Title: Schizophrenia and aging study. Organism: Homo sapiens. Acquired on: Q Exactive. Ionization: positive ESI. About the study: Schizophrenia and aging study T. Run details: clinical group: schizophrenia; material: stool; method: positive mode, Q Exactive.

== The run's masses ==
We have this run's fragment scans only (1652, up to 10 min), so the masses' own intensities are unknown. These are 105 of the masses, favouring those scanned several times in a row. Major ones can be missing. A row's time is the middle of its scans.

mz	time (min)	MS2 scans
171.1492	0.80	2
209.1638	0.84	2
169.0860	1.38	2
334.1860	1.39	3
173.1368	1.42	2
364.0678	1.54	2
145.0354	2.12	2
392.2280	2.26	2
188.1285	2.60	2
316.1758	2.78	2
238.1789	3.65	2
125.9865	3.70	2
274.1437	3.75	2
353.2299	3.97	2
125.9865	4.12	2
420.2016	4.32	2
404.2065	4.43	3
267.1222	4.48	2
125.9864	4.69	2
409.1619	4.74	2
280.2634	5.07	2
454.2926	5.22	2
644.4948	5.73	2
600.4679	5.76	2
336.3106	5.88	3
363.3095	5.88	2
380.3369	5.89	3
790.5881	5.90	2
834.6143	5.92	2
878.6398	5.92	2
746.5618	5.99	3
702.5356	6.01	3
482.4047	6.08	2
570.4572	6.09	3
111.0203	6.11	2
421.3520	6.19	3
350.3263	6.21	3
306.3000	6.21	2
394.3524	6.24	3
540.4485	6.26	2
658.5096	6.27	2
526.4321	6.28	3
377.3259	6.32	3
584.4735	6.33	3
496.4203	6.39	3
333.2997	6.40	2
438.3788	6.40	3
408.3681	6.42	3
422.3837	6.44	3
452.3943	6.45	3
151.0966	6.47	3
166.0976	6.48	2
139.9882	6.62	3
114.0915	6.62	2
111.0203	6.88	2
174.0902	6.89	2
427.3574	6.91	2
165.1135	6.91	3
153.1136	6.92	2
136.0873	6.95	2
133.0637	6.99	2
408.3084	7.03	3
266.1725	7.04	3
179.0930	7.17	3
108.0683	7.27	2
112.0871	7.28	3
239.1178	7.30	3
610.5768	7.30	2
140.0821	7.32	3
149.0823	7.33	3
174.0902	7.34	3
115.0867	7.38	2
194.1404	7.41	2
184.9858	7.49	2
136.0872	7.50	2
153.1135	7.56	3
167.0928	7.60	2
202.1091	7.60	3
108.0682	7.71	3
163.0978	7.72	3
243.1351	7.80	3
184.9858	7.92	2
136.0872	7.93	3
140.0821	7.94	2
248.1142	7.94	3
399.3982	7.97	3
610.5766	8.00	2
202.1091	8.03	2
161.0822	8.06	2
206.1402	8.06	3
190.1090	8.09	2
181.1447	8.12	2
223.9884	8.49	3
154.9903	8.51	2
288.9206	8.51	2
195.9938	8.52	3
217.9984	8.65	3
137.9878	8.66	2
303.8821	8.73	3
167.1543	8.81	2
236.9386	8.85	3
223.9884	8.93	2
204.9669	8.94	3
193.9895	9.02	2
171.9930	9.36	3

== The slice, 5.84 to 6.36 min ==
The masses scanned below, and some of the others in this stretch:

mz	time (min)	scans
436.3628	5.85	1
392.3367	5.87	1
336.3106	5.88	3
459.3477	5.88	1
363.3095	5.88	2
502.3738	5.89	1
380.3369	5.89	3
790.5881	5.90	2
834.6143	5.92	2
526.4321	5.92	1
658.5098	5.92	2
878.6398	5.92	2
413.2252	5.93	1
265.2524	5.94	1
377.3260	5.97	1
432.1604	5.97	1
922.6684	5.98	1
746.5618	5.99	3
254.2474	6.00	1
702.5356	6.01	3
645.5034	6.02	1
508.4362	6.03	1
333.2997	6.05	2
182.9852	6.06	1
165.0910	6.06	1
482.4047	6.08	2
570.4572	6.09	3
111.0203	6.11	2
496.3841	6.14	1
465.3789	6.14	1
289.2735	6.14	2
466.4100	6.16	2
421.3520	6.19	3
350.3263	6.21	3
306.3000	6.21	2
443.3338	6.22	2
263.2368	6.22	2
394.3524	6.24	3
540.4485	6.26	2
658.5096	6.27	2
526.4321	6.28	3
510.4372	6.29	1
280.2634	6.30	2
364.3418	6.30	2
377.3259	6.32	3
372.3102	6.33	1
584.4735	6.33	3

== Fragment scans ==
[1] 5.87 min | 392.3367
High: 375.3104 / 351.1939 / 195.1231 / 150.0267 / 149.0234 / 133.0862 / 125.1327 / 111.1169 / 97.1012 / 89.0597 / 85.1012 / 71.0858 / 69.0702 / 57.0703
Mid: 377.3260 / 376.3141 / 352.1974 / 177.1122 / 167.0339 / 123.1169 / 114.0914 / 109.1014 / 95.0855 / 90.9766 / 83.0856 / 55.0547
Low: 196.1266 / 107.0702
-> Ion C21H46NO5+, likely [M+NH4]+ of C21H42O5; structure open. Class: Organooxygen compounds.
Peak formulas, by exact mass: 55.0547 = C4H7+ | 57.0703 = C4H9+ | 69.0702 = C5H9+ | 71.0858 = C5H11+ | 83.0856 = C6H11+ | 85.1012 = C6H13+ | 95.0855 = C7H11+ | 97.1012 = C7H13+ | 107.0702 = C4H11O3+ | 109.1014 = C8H13+ | 111.1169 = C8H15+ | 123.1169 = C9H15+ | 125.1327 = C9H17+ | 195.1231 = C8H19O5+ (loss of C13H27N) | 375.3104 = C21H43O5+ (loss of NH3)

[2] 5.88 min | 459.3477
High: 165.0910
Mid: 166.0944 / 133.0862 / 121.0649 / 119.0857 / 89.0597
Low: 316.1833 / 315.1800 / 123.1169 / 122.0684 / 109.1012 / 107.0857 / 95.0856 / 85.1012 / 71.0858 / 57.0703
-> Ion C29H47O4+, likely [M+H]+ of C29H46O4; structure open. Class: Prenol lipids.
Peak formulas, by exact mass: 71.0858 = C5H11+ | 119.0857 = C9H11+ | 121.0649 = C8H9O+ | 165.0910 = C10H13O2+

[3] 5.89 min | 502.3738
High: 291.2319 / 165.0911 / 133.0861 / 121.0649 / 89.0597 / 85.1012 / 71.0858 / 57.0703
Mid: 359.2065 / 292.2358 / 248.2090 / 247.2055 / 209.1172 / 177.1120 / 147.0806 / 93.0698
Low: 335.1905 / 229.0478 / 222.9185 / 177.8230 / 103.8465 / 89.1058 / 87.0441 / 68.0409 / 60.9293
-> Ion C27H52NO7+, likely [M+NH4]+ of C27H48O7; structure open. Class: Benzene and substituted derivatives.
Peak formulas, by exact mass: 57.0703 = C4H9+ | 71.0858 = C5H11+ | 85.1012 = C6H13+ | 87.0441 = C4H7O2+ | 93.0698 = C7H9+ | 121.0649 = C8H9O+ | 147.0806 = C10H11O+ | 165.0911 = C10H13O2+ | 209.1172 = C12H17O3+ | 247.2055 = C17H27O+ | 359.2065 = C18H31O7+ (loss of C9H21N)
Chance of each structure for C27H48O7 [M+NH4]+: CCCCCCC(C)(C)c1ccc(OCCOCCOCCOCCOCCOCCO)cc1, p=0.21 | CCCCCCCCCc1ccc(OCCOCCOCCOCCOCCOCCO)cc1, p=0.14 | none of these, p=0.65

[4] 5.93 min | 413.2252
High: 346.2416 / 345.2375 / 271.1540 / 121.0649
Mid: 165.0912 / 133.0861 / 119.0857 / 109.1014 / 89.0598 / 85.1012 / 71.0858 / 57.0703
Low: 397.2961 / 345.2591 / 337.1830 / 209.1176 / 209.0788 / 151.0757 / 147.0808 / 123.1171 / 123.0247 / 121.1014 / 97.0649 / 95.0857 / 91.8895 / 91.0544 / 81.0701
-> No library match. No confident formula. Fragments with one fitting formula: 165.0912 C10H13O2+, 133.0861 C6H13O3+, 121.0649 C8H9O+, 119.0857 C9H11+, 109.1014 C8H13+, 89.0598 C4H9O2+, 85.1012 C6H13+, 71.0858 C5H11+, 57.0703 C4H9+.

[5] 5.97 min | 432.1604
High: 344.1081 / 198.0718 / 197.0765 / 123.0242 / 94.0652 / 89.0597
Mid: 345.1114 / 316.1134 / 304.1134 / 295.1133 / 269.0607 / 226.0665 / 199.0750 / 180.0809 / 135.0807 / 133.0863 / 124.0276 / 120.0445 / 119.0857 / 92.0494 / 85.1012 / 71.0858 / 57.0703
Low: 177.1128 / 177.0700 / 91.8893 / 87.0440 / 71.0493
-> Ion C26H23FNO4+, likely [M+H]+ of C26H22FNO4; structure open.
Peak formulas, by exact mass: 57.0703 = C4H9+ | 71.0493 = C4H7O+ | 71.0858 = C5H11+ | 85.1012 = C6H13+ | 92.0494 = C6H6N+ | 94.0652 = C6H8N+ | 119.0857 = C9H11+ | 120.0445 = C7H6NO+ | 123.0242 = C7H4FO+ | 177.0700 = C14H9+ | 180.0809 = C13H10N+ | 197.0765 = C14H10F+ | 198.0718 = C13H9FN+ | 226.0665 = C14H9FNO+ | 295.1133 = C19H16FO2+ (loss of C7H7NO2) | 304.1134 = C20H15FNO+ (loss of C6H8O3) | 316.1134 = C21H15FNO+ (loss of C5H8O3)
Chance of each structure: CC(C)C(=O)C1(C(=O)Nc2ccccc2)OC1(C(=O)c1ccc(F)cc1)c1ccccc1 as [M+H]+, p=0.13 | CC(C)C1(O)OC(O)(c2ccc(F)cc2)C2(c3ccccc3)OC12C(=O)Nc1ccccc1 as [M+H-H2O]+, p=0.03 | none of these, p=0.84

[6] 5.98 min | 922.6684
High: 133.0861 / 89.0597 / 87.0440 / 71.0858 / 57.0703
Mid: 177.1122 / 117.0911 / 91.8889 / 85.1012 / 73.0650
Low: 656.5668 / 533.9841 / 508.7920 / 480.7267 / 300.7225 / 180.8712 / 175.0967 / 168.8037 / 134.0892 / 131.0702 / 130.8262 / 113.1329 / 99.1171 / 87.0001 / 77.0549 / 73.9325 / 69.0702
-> [M+NH4]+ of C45H92O17; a weak lead is CCCCCCCCCCCCCOCCOCCOCCOCCOCCOCCOCCOCCOCCOCCOCCOCCOCCOCCOCCOCCO or something close to it.
Peak formulas, by exact mass: 57.0703 = C4H9+ | 71.0858 = C5H11+ | 73.0650 = C4H9O+ | 85.1012 = C6H13+ | 87.0440 = C4H7O2+ | 89.0597 = C4H9O2+ | 117.0911 = C6H13O2+ | 133.0861 = C6H13O3+ | 177.1122 = C8H17O4+
Chance of each structure for C45H92O17 [M+NH4]+: CCCCCCCCCCCCCOCCOCCOCCOCCOCCOCCOCCOCCOCCOCCOCCOCCOCCOCCOCCOCCO, p=0.33 | CC(C)CCCCCCCCCCOCCOCCOCCOCCOCCOCCOCCOCCOCCOCCOCCOCCOCCOCCOCCOCCO, p=0.09 | none of these, p=0.58

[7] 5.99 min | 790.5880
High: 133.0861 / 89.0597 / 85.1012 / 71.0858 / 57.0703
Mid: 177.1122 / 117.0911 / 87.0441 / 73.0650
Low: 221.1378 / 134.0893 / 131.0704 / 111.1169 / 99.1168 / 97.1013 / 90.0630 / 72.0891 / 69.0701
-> Ion C39H84NO14+, likely [M+NH4]+ of C39H80O14; structure open. Class: Organooxygen compounds.
Peak formulas, by exact mass: 57.0703 = C4H9+ | 69.0701 = C5H9+ | 71.0858 = C5H11+ | 73.0650 = C4H9O+ | 85.1012 = C6H13+ | 87.0441 = C4H7O2+ | 89.0597 = C4H9O2+ | 117.0911 = C6H13O2+ | 133.0861 = C6H13O3+ | 177.1122 = C8H17O4+
Chance of each structure for C39H80O14 [M+NH4]+: CCCCCCCCCCCCCOCCOCCOCCOCCOCCOCCOCCOCCOCCOCCOCCOCCOCCO, p=0.26 | CC(C)CCCCCCCCCCOCCOCCOCCOCCOCCOCCOCCOCCOCCOCCOCCOCCOCCO, p=0.05 | none of these, p=0.69

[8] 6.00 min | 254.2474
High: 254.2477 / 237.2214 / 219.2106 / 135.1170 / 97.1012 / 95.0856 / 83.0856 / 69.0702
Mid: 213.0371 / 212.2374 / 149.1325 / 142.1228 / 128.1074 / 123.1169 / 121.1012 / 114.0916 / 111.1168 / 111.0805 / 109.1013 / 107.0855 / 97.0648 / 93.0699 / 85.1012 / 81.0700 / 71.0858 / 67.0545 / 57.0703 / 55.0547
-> Ion C16H32NO+, likely [M+H]+ of C16H31NO; structure open. Class: Fatty Acyls.
Peak formulas, by exact mass: 55.0547 = C4H7+ (loss of C12H25NO) | 57.0703 = C4H9+ (loss of C12H23NO) | 67.0545 = C5H7+ (loss of C11H25NO) | 69.0702 = C5H9+ (loss of C11H23NO) | 71.0858 = C5H11+ (loss of C11H21NO) | 81.0700 = C6H9+ (loss of C10H23NO) | 83.0856 = C6H11+ (loss of C10H21NO) | 85.1012 = C6H13+ (loss of C10H19NO) | 93.0699 = C7H9+ | 95.0856 = C7H11+ (loss of C9H21NO) | 97.0648 = C6H9O+ (loss of C10H23N) | 97.1012 = C7H13+ (loss of C9H19NO) | 107.0855 = C8H11+ | 109.1013 = C8H13+ (loss of C8H19NO) | 111.0805 = C7H11O+ (loss of C9H21N) | 111.1168 = C8H15+ (loss of C8H17NO) | 114.0916 = C6H12NO+ (loss of C10H20) | 121.1012 = C9H13+ | 123.1169 = C9H15+ (loss of C7H17NO) | 128.1074 = C7H14NO+ (loss of C9H18) | 135.1170 = C10H15+ | 142.1228 = C8H16NO+ (loss of C8H16) | 212.2374 = C14H30N+ (loss of C2H2O) | 219.2106 = C16H27+ (loss of H2O + NH3) | 237.2214 = C16H29O+ (loss of NH3) | 254.2477 = C16H32NO+ (precursor)

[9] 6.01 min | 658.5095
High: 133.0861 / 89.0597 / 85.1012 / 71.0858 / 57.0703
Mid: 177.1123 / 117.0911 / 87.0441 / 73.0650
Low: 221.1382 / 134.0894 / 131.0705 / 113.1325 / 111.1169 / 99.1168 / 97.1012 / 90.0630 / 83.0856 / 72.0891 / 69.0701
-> [M+NH4]+ of C33H68O11; a weak lead is C13-Alcohol-10-ethoxylate, CCCCCCCCCCCCCOCCOCCOCCOCCOCCOCCOCCOCCOCCOCCO or something close to it. Class: Organooxygen compounds.
Peak formulas, by exact mass: 57.0703 = C4H9+ | 69.0701 = C5H9+ | 71.0858 = C5H11+ | 73.0650 = C4H9O+ | 85.1012 = C6H13+ | 87.0441 = C4H7O2+ | 89.0597 = C4H9O2+ | 117.0911 = C6H13O2+ | 133.0861 = C6H13O3+ | 177.1123 = C8H17O4+
Chance of each structure for C33H68O11 [M+NH4]+: C13-Alcohol-10-ethoxylate, CCCCCCCCCCCCCOCCOCCOCCOCCOCCOCCOCCOCCOCCOCCO, p=0.38 | CC(C)CCCCCCCCCCOCCOCCOCCOCCOCCOCCOCCOCCOCCOCCO, p=0.04 | none of these, p=0.58

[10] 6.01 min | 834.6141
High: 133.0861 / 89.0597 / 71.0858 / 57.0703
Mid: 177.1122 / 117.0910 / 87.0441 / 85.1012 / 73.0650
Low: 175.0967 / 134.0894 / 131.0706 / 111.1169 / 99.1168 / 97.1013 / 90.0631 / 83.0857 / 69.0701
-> Ion C41H88NO15+, likely [M+NH4]+ of C41H84O15; structure open. Class: Organooxygen compounds.
Peak formulas, by exact mass: 57.0703 = C4H9+ | 71.0858 = C5H11+ | 73.0650 = C4H9O+ | 85.1012 = C6H13+ | 87.0441 = C4H7O2+ | 89.0597 = C4H9O2+ | 117.0910 = C6H13O2+ | 133.0861 = C6H13O3+ | 177.1122 = C8H17O4+
Chance of each structure for C41H84O15 [M+NH4]+: CCCCCCCCCCCCCOCCOCCOCCOCCOCCOCCOCCOCCOCCOCCOCCOCCOCCOCCO, p=0.28 | CC(C)CCCCCCCCCCOCCOCCOCCOCCOCCOCCOCCOCCOCCOCCOCCOCCOCCOCCO, p=0.06 | none of these, p=0.66

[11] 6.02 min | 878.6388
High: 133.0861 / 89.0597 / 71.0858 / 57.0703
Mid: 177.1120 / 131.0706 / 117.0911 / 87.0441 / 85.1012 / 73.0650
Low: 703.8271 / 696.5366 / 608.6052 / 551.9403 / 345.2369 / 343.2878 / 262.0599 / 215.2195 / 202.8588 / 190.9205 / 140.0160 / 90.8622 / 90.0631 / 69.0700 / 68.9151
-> [M+NH4]+ of C43H88O16; a weak lead is CCCCCCCCCCCCCOCCOCCOCCOCCOCCOCCOCCOCCOCCOCCOCCOCCOCCOCCOCCO or something close to it.
Peak formulas, by exact mass: 57.0703 = C4H9+ | 71.0858 = C5H11+ | 73.0650 = C4H9O+ | 85.1012 = C6H13+ | 87.0441 = C4H7O2+ | 89.0597 = C4H9O2+ | 117.0911 = C6H13O2+ | 131.0706 = C6H11O3+ | 133.0861 = C6H13O3+ | 177.1120 = C8H17O4+
Chance of each structure for C43H88O16 [M+NH4]+: CCCCCCCCCCCCCOCCOCCOCCOCCOCCOCCOCCOCCOCCOCCOCCOCCOCCOCCOCCO, p=0.28 | CC(C)CCCCCCCCCCOCCOCCOCCOCCOCCOCCOCCOCCOCCOCCOCCOCCOCCOCCOCCO, p=0.07 | none of these, p=0.65

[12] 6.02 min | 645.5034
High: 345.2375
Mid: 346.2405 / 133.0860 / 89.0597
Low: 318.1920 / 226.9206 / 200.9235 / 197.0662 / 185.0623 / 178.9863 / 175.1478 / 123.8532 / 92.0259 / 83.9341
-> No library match. No confident formula. Fragments with one fitting formula: 133.0860 C6H13O3+, 89.0597 C4H9O2+.

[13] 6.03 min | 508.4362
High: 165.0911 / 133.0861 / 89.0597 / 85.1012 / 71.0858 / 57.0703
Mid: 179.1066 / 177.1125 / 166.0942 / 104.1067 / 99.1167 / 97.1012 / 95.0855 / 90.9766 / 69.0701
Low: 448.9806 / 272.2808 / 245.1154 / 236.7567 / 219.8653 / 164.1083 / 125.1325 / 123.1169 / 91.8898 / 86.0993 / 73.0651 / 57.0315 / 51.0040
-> Ion formula probably C31H58NO4+. The call may need more than this one scan.
Peak formulas, by exact mass: 57.0703 = C4H9+ | 69.0701 = C5H9+ | 71.0858 = C5H11+ | 85.1012 = C6H13+ | 95.0855 = C7H11+ | 97.1012 = C7H13+ | 99.1167 = C7H15+ | 123.1169 = C9H15+ | 125.1325 = C9H17+ | 165.0911 = C10H13O2+ | 179.1066 = C11H15O2+

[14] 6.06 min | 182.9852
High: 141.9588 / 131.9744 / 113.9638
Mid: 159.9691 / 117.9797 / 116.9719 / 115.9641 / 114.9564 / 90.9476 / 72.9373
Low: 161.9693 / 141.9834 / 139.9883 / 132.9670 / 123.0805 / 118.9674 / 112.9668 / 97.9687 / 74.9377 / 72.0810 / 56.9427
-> Reads as inorganic or metal-containing ion.

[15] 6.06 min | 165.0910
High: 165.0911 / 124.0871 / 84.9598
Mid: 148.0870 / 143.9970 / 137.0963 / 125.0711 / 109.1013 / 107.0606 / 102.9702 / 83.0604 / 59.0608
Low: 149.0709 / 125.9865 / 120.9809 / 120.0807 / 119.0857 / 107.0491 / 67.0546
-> Ion C10H13O2+, likely [M+H]+ of C10H12O2; structure open.

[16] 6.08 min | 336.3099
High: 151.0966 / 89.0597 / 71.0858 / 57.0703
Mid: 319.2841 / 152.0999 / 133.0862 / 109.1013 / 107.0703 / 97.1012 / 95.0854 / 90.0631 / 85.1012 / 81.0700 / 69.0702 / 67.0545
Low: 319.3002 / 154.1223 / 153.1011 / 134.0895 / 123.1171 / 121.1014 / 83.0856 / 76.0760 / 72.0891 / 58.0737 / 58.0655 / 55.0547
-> [M+NH4]+ of C18H38O4; probably Triethylene Glycol Monododecyl Ether, CCCCCCCCCCCCOCCOCCOCCO or a near isomer. Class: Organooxygen compounds.
Peak formulas, by exact mass: 55.0547 = C4H7+ | 57.0703 = C4H9+ | 67.0545 = C5H7+ | 69.0702 = C5H9+ | 71.0858 = C5H11+ | 81.0700 = C6H9+ | 83.0856 = C6H11+ | 85.1012 = C6H13+ | 95.0854 = C7H11+ | 97.1012 = C7H13+ | 107.0703 = C4H11O3+ | 109.1013 = C8H13+ | 151.0966 = C6H15O4+ (loss of C12H27N) | 319.2841 = C18H39O4+ (loss of NH3)

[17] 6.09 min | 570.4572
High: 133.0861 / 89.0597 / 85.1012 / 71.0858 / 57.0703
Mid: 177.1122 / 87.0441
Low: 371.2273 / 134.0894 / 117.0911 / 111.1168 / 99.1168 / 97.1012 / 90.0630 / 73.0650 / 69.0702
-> [M+NH4]+ of C29H60O9; a weak lead is CCCCCCCCCCCCCOCCOCCOCCOCCOCCOCCOCCOCCO or something close to it. Class: Organooxygen compounds.
Peak formulas, by exact mass: 57.0703 = C4H9+ | 71.0858 = C5H11+ | 73.0650 = C4H9O+ | 85.1012 = C6H13+ | 87.0441 = C4H7O2+ | 89.0597 = C4H9O2+ | 133.0861 = C6H13O3+ | 177.1122 = C8H17O4+
Chance of each structure for C29H60O9 [M+NH4]+: CCCCCCCCCCCCCOCCOCCOCCOCCOCCOCCOCCOCCO, p=0.41 | CC(C)CCCCCCCCCCOCCOCCOCCOCCOCCOCCOCCOCCO, p=0.10 | none of these, p=0.49

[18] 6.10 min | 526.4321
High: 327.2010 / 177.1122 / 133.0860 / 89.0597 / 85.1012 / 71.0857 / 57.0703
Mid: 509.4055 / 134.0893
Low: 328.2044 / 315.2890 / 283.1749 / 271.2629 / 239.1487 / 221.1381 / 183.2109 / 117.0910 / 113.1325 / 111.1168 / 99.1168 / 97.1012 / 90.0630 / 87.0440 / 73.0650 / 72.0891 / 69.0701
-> [M+NH4]+ of C27H56O8; a weak lead is CCCCCCCCCCCCCOCCOCCOCCOCCOCCOCCOCCO or something close to it. Class: Organooxygen compounds.
Peak formulas, by exact mass: 57.0703 = C4H9+ | 71.0857 = C5H11+ | 85.1012 = C6H13+ | 99.1168 = C7H15+ | 117.0910 = C6H13O2+ | 283.1749 = C12H27O7+ | 327.2010 = C14H31O8+ (loss of C13H29N) | 509.4055 = C27H57O8+ (loss of NH3)

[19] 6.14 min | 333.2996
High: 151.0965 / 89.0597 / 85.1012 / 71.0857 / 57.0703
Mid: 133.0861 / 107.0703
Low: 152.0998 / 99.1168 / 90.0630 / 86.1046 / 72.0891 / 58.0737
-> [M+H]+ of C19H40O4; a weak lead is 2-[2-(2-tridecoxyethoxy)ethoxy]ethanol, CCCCCCCCCCCCCOCCOCCOCCO or something close to it. Class: Organooxygen compounds.
Peak formulas, by exact mass: 57.0703 = C4H9+ | 71.0857 = C5H11+ | 85.1012 = C6H13+ | 107.0703 = C4H11O3+ | 151.0965 = C6H15O4+ (loss of C13H26)

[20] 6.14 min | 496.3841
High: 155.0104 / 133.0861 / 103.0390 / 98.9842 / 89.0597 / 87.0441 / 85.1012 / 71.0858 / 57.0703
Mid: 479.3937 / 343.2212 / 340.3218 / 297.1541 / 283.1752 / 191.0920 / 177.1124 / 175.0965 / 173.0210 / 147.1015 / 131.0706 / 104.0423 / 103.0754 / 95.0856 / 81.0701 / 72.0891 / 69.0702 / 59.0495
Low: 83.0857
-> [M+NH4]+ of C25H50O8; a weak lead is CCCCCCCCCCCCCOCCOCCOCCOCCOCCOCC(=O)O or something close to it. Class: Carboxylic acids and derivatives.
Peak formulas, by exact mass: 57.0703 = C4H9+ | 59.0495 = C3H7O+ | 69.0702 = C5H9+ | 71.0858 = C5H11+ | 81.0701 = C6H9+ | 83.0857 = C6H11+ | 85.1012 = C6H13+ | 87.0441 = C4H7O2+ | 89.0597 = C4H9O2+ | 95.0856 = C7H11+ | 103.0390 = C4H7O3+ | 103.0754 = C5H11O2+ | 131.0706 = C6H11O3+ | 133.0861 = C6H13O3+ | 147.1015 = C7H15O3+ | 175.0965 = C8H15O4+ | 177.1124 = C8H17O4+ | 191.0920 = C8H15O5+ | 283.1752 = C12H27O7+ | 297.1541 = C12H25O8+ (loss of C13H29N)

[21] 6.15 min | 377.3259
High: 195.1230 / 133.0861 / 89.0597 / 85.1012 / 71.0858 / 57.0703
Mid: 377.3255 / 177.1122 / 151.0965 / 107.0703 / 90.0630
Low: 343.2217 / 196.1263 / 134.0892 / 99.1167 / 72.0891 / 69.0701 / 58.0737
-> [M+H]+ of C21H44O5; a weak lead is 2-[2-[2-(2-tridecoxyethoxy)ethoxy]ethoxy]ethanol, CCCCCCCCCCCCCOCCOCCOCCOCCO or something close to it. Class: Organooxygen compounds.
Peak formulas, by exact mass: 57.0703 = C4H9+ | 71.0858 = C5H11+ | 85.1012 = C6H13+ | 107.0703 = C4H11O3+ | 151.0965 = C6H15O4+ | 195.1230 = C8H19O5+ (loss of C13H26) | 377.3255 = C21H45O5+ (precursor)

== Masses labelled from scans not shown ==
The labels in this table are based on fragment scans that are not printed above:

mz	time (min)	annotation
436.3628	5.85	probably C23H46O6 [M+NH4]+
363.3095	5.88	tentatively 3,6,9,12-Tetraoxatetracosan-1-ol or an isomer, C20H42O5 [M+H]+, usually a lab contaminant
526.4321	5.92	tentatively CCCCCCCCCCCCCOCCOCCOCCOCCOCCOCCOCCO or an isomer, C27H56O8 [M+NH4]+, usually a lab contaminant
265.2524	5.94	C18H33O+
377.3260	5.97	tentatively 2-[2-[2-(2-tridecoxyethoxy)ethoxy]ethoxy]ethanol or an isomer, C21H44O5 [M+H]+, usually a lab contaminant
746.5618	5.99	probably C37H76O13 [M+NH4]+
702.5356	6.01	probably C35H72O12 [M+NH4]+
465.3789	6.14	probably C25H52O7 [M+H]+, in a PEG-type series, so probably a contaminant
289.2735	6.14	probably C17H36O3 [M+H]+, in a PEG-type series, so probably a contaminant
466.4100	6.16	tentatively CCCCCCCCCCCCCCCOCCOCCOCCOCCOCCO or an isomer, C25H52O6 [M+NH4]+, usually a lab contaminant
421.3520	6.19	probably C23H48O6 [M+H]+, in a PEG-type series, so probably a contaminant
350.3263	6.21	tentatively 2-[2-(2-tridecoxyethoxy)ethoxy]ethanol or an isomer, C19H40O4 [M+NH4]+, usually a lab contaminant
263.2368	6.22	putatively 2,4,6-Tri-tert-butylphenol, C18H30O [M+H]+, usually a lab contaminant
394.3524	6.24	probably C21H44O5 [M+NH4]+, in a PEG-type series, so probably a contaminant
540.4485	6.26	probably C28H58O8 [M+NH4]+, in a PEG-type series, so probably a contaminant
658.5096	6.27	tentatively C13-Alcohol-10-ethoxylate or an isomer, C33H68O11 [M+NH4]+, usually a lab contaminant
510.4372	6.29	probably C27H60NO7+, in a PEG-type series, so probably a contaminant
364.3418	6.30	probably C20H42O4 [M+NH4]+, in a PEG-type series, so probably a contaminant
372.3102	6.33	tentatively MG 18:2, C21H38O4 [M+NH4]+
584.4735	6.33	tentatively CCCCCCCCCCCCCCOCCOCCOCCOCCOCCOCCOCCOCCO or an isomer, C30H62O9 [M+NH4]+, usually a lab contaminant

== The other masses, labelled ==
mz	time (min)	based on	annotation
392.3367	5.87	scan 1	probably C21H42O5 [M+NH4]+
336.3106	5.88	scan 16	likely Triethylene Glycol Monododecyl Ether or an isomer, C18H38O4 [M+NH4]+, usually a lab contaminant
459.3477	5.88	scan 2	probably C29H46O4 [M+H]+
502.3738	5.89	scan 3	probably C27H48O7 [M+NH4]+
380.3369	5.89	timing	probably [M+NH4]+ of the molecule that gives 363.3095 (tentatively 3,6,9,12-Tetraoxatetracosan-1-ol or an isomer), usually a lab contaminant
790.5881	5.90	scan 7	probably C39H80O14 [M+NH4]+
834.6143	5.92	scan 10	probably C41H84O15 [M+NH4]+
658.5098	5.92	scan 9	tentatively C13-Alcohol-10-ethoxylate or an isomer, C33H68O11 [M+NH4]+, usually a lab contaminant
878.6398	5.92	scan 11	tentatively CCCCCCCCCCCCCOCCOCCOCCOCCOCCOCCOCCOCCOCCOCCOCCOCCOCCOCCOCCO or an isomer, C43H88O16 [M+NH4]+, usually a lab contaminant
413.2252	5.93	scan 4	not assigned
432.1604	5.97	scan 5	probably C26H22FNO4 [M+H]+
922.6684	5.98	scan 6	tentatively CCCCCCCCCCCCCOCCOCCOCCOCCOCCOCCOCCOCCOCCOCCOCCOCCOCCOCCOCCOCCO or an isomer, C45H92O17 [M+NH4]+, usually a lab contaminant
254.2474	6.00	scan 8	probably C16H31NO [M+H]+
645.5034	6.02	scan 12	not assigned
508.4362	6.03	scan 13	tentatively C31H58NO4+
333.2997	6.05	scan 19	tentatively 2-[2-(2-tridecoxyethoxy)ethoxy]ethanol or an isomer, C19H40O4 [M+H]+, usually a lab contaminant
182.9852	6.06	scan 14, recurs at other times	probably an inorganic or metal-containing ion (perhaps background, or a peak's tail)
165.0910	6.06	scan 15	probably C10H12O2 [M+H]+
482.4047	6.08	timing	probably [M+NH4]+ of the molecule that gives 465.3789 (C25H52O7), in a PEG-type series, so probably a contaminant
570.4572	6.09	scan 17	tentatively CCCCCCCCCCCCCOCCOCCOCCOCCOCCOCCOCCOCCO or an isomer, C29H60O9 [M+NH4]+, usually a lab contaminant
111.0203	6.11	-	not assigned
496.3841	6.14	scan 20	tentatively CCCCCCCCCCCCCOCCOCCOCCOCCOCCOCC(=O)O or an isomer, C25H50O8 [M+NH4]+, usually a lab contaminant
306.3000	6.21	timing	probably [M+NH4]+ of the molecule that gives 289.2735 (C17H36O3), in a PEG-type series, so probably a contaminant
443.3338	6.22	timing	probably [M+Na]+ of the molecule that gives 421.3520 (C23H48O6), in a PEG-type series, so probably a contaminant
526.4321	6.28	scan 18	tentatively CCCCCCCCCCCCCOCCOCCOCCOCCOCCOCCOCCO or an isomer, C27H56O8 [M+NH4]+, usually a lab contaminant
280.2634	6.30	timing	probably [M+NH4]+ of the molecule that gives 263.2368 (putatively 2,4,6-Tri-tert-butylphenol), usually a lab contaminant
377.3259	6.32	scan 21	tentatively 2-[2-[2-(2-tridecoxyethoxy)ethoxy]ethoxy]ethanol or an isomer, C21H44O5 [M+H]+, usually a lab contaminant

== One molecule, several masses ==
- At 5.88 min, 2 masses probably come from one molecule, tentatively 3,6,9,12-Tetraoxatetracosan-1-ol or an isomer (C20H42O5), usually a lab contaminant: 363.3095 [M+H]+ and 380.3369 [M+NH4]+.
- At 6.14 min, 2 masses probably come from one molecule, C25H52O7, in a PEG-type series, so probably a contaminant: 465.3789 [M+H]+ and 482.4047 [M+NH4]+.
- At 6.14 min, 2 masses probably come from one molecule, C17H36O3, in a PEG-type series, so probably a contaminant: 289.2735 [M+H]+ and 306.3000 [M+NH4]+.
- At 6.19 min, 2 masses probably come from one molecule, C23H48O6, in a PEG-type series, so probably a contaminant: 421.3520 [M+H]+ and 443.3338 [M+Na]+.
- At 6.22 min, 2 masses probably come from one molecule, putatively 2,4,6-Tri-tert-butylphenol (C18H30O), usually a lab contaminant: 263.2368 [M+H]+ and 280.2634 [M+NH4]+.